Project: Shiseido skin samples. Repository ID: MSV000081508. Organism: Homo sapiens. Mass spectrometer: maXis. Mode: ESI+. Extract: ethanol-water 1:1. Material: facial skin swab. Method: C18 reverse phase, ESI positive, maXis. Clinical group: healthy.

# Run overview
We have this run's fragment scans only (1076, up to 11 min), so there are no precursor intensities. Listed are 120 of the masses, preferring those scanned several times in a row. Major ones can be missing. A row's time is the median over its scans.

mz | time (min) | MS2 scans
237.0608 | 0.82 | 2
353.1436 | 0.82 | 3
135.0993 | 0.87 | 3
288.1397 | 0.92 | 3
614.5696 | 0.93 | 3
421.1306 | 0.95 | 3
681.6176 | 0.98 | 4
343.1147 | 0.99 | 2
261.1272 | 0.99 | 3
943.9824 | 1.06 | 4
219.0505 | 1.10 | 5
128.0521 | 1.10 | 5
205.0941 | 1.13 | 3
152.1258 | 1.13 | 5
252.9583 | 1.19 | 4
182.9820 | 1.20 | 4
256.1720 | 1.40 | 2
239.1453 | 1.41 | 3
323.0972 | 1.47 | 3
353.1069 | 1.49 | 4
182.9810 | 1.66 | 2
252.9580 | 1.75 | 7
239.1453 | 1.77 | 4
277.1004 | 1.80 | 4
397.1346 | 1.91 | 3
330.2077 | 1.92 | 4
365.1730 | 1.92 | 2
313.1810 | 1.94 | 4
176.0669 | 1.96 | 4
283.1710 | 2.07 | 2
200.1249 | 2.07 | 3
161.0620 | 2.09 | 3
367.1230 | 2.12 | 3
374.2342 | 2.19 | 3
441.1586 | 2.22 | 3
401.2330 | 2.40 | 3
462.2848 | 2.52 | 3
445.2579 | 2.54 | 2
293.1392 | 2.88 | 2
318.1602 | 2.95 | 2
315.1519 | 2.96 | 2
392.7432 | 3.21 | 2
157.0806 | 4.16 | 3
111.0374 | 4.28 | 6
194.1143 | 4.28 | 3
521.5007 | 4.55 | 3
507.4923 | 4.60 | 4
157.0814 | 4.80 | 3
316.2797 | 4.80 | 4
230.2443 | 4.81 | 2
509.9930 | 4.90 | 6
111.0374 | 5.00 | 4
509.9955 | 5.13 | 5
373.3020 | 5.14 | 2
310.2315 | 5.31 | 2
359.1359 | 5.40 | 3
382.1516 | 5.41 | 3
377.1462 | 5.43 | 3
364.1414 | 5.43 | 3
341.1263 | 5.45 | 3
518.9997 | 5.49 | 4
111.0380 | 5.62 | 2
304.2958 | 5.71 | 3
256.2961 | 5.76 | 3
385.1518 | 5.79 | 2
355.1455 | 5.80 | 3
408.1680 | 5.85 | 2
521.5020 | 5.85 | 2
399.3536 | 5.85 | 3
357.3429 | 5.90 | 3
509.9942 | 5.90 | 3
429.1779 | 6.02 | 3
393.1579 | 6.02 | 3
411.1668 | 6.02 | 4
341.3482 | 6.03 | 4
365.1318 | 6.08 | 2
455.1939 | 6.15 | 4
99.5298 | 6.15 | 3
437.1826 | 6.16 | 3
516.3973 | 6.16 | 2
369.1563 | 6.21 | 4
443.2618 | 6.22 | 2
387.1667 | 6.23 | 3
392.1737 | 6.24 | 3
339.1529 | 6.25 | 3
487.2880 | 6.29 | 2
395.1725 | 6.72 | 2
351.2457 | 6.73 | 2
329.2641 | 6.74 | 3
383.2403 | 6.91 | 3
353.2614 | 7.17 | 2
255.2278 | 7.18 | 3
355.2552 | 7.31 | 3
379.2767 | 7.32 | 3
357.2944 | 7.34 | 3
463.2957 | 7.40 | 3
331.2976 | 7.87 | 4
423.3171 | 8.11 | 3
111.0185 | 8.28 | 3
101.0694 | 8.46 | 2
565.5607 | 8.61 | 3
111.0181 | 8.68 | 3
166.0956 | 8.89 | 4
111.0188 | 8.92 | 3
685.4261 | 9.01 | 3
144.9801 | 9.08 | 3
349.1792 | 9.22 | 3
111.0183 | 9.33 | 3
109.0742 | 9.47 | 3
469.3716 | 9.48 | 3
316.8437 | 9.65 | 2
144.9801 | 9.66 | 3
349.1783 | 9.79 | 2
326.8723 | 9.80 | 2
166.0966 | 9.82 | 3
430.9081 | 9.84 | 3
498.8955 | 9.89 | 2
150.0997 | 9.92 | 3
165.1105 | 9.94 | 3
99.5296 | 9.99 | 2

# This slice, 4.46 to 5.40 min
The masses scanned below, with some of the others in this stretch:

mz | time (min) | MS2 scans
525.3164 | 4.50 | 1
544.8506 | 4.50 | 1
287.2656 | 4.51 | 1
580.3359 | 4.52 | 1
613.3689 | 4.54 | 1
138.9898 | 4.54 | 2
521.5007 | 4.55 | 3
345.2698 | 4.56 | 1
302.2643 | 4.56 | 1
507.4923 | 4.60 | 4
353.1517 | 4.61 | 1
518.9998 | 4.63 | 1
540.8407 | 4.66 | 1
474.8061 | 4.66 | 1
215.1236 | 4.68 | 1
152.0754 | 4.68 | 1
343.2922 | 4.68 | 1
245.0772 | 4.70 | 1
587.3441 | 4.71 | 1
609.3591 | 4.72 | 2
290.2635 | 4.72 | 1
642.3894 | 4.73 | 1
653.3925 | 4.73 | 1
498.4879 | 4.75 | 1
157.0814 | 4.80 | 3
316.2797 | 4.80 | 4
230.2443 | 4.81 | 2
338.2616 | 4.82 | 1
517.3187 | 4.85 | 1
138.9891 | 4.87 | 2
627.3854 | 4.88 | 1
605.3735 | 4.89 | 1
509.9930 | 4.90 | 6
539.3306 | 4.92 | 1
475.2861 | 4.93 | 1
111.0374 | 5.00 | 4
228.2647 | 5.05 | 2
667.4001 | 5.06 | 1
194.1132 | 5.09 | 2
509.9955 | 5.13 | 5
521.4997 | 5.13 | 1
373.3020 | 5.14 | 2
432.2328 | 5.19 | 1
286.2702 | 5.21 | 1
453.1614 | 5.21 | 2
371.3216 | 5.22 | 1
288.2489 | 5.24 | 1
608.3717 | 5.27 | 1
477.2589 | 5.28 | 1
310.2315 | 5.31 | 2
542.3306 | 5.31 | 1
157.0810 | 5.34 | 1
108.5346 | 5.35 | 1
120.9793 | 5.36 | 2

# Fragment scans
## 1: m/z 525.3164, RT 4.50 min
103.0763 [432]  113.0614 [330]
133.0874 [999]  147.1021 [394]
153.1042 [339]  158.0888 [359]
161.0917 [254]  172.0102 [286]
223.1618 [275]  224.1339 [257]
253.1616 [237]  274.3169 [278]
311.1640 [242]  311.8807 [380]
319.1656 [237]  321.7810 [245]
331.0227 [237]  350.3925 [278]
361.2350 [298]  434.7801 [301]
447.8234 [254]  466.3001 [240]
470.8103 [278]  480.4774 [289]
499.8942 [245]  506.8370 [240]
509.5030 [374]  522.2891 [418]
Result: Fragments with one fitting formula: 153.1042 C8H13N2O+, 113.0614 C6H9O2+.

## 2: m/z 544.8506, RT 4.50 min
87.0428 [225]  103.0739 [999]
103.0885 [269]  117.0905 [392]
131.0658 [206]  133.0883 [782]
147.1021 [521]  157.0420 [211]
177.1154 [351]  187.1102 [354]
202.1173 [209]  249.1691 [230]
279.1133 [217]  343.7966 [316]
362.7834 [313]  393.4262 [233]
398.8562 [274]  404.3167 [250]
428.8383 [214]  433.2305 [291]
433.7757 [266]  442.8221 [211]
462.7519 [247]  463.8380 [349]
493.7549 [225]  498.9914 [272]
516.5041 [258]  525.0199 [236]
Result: Fragments with one fitting formula: 103.0885 C4H11N2O+, 87.0428 C4H7O2+.

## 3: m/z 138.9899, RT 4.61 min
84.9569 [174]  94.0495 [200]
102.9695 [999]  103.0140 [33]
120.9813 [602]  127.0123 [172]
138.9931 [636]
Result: Formula candidates: C3H4KN2O2+, score 0.13. Precursor loses 2 H2O to 102.9695.

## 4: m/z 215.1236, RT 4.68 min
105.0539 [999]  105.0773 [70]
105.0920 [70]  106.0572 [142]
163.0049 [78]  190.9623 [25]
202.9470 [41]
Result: Fragments with one fitting formula: 105.0539 C4H9O3+.

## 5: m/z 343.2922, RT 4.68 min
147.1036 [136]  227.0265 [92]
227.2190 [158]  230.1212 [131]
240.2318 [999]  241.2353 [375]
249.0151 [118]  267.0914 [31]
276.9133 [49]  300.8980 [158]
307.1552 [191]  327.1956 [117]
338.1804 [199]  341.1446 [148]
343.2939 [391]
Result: Ion formula C19H39N2O3+; adduct and structure open. This scan alone may not settle the call.

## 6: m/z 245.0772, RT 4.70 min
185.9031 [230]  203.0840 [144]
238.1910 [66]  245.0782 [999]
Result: Tentative composition C12H14NaO4+. This ion alone may not settle the call.

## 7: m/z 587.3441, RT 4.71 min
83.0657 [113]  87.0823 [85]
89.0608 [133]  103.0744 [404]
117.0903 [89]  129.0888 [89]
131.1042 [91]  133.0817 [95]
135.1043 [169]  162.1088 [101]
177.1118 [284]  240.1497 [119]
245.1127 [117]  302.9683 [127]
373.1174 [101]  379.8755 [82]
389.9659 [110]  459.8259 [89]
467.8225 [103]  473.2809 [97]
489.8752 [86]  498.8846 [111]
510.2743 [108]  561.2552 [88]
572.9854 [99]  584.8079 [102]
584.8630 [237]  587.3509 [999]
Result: Fragments with one fitting formula: 89.0608 C4H9O2+, 87.0823 C5H11O+. Commonly read as 89.0608 (polyethylene glycol unit), though other structures fit.

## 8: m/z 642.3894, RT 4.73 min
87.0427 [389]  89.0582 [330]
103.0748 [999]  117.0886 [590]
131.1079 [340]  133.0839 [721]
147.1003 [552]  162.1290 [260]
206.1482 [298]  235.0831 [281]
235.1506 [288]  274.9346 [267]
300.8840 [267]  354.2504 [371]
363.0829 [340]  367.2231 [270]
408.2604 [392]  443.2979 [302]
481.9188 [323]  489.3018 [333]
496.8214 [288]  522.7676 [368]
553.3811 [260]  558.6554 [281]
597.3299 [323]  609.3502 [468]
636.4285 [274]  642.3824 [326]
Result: Precursor loses C2H7N to 597.3299. Fragments with one fitting formula: 89.0582 C4H9O2+, 87.0427 C4H7O2+. Commonly read as 89.0582 (polyethylene glycol unit), though other structures fit.

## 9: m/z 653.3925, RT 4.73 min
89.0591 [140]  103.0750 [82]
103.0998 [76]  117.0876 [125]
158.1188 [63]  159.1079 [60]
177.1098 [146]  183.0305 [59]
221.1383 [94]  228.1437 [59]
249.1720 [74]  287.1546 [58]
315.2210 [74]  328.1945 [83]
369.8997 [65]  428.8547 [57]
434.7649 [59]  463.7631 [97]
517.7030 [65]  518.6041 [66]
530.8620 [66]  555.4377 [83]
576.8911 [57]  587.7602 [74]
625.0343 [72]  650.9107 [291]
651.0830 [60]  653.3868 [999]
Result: Fragments with one fitting formula: 103.0998 C3H11N4+, 89.0591 C4H9O2+. Commonly read as 89.0591 (polyethylene glycol unit), though other structures fit.

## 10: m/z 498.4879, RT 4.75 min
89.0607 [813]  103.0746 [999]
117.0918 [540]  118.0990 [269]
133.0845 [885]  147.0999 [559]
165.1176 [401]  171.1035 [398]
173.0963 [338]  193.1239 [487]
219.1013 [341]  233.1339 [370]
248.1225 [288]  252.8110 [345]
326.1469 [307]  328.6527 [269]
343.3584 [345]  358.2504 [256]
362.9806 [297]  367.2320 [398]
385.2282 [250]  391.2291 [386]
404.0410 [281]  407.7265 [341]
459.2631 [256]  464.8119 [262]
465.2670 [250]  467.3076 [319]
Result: Fragments with one fitting formula: 118.0990 C4H12N3O+, 89.0607 C4H9O2+. Commonly read as 89.0607 (polyethylene glycol unit), though other structures fit.

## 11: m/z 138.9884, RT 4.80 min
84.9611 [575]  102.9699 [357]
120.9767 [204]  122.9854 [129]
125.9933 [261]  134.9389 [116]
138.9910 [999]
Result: Likely inorganic or metal-containing ion. This scan alone may not settle the call. (p = 0.77)

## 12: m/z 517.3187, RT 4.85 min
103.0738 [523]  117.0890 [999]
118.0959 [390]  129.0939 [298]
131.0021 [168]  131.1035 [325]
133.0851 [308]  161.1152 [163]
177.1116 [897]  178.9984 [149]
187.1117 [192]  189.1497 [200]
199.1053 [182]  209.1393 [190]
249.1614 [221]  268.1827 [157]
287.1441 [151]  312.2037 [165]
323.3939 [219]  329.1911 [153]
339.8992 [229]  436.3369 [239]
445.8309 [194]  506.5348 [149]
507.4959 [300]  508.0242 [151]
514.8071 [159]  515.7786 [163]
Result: Fragments with one fitting formula: 118.0959 C4H12N3O+.

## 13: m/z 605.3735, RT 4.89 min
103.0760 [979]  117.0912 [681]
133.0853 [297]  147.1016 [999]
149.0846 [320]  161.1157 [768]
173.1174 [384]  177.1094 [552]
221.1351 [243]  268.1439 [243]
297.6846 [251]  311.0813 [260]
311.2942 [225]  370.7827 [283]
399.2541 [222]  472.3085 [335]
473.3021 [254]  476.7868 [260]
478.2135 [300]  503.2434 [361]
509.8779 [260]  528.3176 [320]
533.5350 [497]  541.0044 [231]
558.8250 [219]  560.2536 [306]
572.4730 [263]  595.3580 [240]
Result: Tentative composition C27H57O14+. Some main peaks are unassigned, so the spectrum may be mixed.

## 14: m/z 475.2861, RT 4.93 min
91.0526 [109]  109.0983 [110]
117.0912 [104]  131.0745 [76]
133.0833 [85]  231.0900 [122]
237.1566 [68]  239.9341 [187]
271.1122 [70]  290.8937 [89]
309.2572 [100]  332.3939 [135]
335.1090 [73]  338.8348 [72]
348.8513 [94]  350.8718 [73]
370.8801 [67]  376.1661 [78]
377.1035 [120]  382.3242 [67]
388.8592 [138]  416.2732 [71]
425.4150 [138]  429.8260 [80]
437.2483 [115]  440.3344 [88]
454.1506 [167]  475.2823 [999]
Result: Ion formula C22H44NaO9+; adduct and structure open. This ion alone may not settle the call.

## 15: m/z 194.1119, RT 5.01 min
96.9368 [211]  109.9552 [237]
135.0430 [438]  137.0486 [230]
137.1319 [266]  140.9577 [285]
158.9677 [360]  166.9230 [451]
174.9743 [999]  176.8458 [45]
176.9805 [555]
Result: Likely inorganic or metal-containing ion. This scan alone may not settle the call. (p = 0.75)

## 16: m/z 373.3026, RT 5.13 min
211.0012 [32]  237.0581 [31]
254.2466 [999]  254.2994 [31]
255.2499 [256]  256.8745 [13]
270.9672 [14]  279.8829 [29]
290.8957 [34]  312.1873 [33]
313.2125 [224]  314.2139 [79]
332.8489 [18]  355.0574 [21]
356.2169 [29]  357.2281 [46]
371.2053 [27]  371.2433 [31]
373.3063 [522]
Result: Tentatively CCCCCCCCCCCCCC(=O)NCCN(CCO)CC(=O)O or a related isomer (C20H40N2O4, [M+H]+). (p = 0.55). Class: Carboxylic acids and derivatives. This scan alone may not settle the call.
Peak assignments: 373.3063 = C20H41N2O4+ (precursor) | 254.2466 = C16H32NO+

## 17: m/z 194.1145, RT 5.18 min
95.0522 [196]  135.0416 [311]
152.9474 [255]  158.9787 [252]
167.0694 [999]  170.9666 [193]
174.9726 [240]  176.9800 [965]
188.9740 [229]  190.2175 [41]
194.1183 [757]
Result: Likely inorganic or metal-containing ion. This scan alone may not settle the call. (p = 0.75)

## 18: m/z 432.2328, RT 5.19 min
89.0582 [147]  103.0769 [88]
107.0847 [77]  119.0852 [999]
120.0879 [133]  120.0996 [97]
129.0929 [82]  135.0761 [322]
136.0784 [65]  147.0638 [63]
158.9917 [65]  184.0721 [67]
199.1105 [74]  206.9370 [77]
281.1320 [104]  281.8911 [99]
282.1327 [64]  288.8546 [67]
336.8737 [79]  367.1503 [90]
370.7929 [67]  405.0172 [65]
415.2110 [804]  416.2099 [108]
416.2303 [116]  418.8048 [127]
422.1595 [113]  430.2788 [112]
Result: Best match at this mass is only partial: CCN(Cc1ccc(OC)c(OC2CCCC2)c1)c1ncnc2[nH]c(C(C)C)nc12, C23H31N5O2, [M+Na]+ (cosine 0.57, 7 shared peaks). Fragments with one fitting formula: 129.0929 C7H13O2+, 89.0582 C4H9O2+.

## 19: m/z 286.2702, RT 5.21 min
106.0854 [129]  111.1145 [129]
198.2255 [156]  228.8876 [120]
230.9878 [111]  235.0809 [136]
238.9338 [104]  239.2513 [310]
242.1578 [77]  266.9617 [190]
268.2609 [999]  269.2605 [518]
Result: Precursor loses H2O to 268.2609. Fragments with one fitting formula: 106.0854 C4H12NO2+.

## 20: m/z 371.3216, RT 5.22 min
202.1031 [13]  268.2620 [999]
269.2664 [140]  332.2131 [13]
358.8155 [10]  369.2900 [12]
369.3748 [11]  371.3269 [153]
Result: Tentative composition C21H43N2O3+. (p = 0.73).
Peak assignments: 371.3269 = C21H43N2O3+ (precursor) | 268.2620 = C17H34NO+

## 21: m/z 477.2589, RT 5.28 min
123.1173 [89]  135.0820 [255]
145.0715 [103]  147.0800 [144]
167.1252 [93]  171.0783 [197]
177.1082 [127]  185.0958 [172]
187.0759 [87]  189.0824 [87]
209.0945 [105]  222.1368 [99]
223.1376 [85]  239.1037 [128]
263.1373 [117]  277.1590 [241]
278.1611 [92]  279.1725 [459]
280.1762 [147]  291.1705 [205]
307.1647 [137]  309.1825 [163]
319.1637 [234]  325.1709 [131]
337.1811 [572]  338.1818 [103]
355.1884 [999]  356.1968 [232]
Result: Tentatively Dexamethasone valerate, CCCCC(=O)OC1(C(=O)CO)C(C)CC2C3CCC4=CC(=O)C=CC4(C)C3(F)C(O)CC21C or a related isomer (C27H37FO6, [M+H]+). This scan alone may not settle the call. (p = 0.68).
Peak assignments: 337.1811 = C19H26FO4+ | 309.1825 = C21H25O2+ | 277.1590 = C17H22FO2+ | 209.0945 = C15H13O+ | 177.1082 = C12H14F+ | 167.1252 = C11H16F+ | 123.1173 = C9H15+
Chance of each structure for C27H37FO6 [M+H]+: Dexamethasone valerate, CCCCC(=O)OC1(C(=O)CO)C(C)CC2C3CCC4=CC(=O)C=CC4(C)C3(F)C(O)CC21C, p=0.35 | CCCCC(=O)OCC(=O)C1(O)C(C)CC2C3CCC4=CC(=O)C=CC4(C)C3(F)C(O)CC21C, p=0.05 | not listed, p=0.60

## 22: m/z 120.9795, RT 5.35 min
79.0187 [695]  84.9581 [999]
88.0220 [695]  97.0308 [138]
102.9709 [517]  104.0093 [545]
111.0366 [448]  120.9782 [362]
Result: Likely inorganic or metal-containing ion. This scan alone may not settle the call. (p = 0.62)

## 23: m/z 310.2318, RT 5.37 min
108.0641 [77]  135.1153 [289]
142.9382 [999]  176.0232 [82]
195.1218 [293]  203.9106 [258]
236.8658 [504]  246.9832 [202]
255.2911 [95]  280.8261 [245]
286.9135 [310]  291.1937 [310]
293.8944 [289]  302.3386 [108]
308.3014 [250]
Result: Ion formula C16H33NNaO3+; adduct and structure open. This ion alone may not settle the call. Some main peaks are unassigned, so the spectrum may be mixed.

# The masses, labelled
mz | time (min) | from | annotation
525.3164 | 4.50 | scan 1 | not assigned
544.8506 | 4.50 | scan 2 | not assigned
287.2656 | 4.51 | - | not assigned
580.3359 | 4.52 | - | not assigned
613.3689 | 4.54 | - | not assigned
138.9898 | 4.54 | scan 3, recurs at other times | not assigned (perhaps background, or a peak's tail)
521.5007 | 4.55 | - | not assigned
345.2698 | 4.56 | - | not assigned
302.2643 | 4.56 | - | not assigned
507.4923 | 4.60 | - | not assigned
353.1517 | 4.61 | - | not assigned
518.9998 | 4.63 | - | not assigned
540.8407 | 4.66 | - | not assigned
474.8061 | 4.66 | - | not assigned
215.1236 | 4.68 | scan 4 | not assigned
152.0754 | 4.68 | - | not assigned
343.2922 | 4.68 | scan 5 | probably C19H39N2O3+
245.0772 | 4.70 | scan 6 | tentatively C12H14NaO4+
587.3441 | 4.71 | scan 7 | not assigned
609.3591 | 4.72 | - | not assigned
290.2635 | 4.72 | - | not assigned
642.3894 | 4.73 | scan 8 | not assigned
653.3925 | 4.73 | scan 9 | not assigned
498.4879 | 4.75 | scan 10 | not assigned
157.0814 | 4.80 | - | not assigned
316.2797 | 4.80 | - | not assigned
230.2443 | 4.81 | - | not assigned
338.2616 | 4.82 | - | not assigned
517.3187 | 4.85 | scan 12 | not assigned
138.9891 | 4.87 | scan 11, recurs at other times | probably an inorganic or metal-containing ion (perhaps background, or a peak's tail)
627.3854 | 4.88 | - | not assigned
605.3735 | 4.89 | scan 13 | tentatively C27H57O14+ (the spectrum may be mixed)
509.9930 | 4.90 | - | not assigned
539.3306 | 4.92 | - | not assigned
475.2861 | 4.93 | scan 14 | probably C22H44NaO9+
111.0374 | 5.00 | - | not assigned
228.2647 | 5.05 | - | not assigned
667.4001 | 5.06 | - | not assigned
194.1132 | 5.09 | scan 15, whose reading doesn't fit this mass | not assigned
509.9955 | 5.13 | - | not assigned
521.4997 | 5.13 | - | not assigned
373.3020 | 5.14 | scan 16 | tentatively CCCCCCCCCCCCCC(=O)NCCN(CCO)CC(=O)O or an isomer, C20H40N2O4 [M+H]+, usually a lab contaminant
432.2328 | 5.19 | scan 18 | not assigned
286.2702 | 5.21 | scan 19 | not assigned
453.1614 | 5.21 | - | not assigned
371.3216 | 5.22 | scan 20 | tentatively C21H43N2O3+
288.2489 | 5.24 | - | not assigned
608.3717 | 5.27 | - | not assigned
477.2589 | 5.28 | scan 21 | tentatively Dexamethasone valerate or an isomer, C27H37FO6 [M+H]+
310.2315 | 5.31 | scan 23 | probably C16H33NNaO3+ (the spectrum may be mixed)
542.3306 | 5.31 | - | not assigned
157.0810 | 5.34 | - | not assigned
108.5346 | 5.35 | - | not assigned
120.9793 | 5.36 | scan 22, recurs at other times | probably an inorganic or metal-containing ion (perhaps background, or a peak's tail)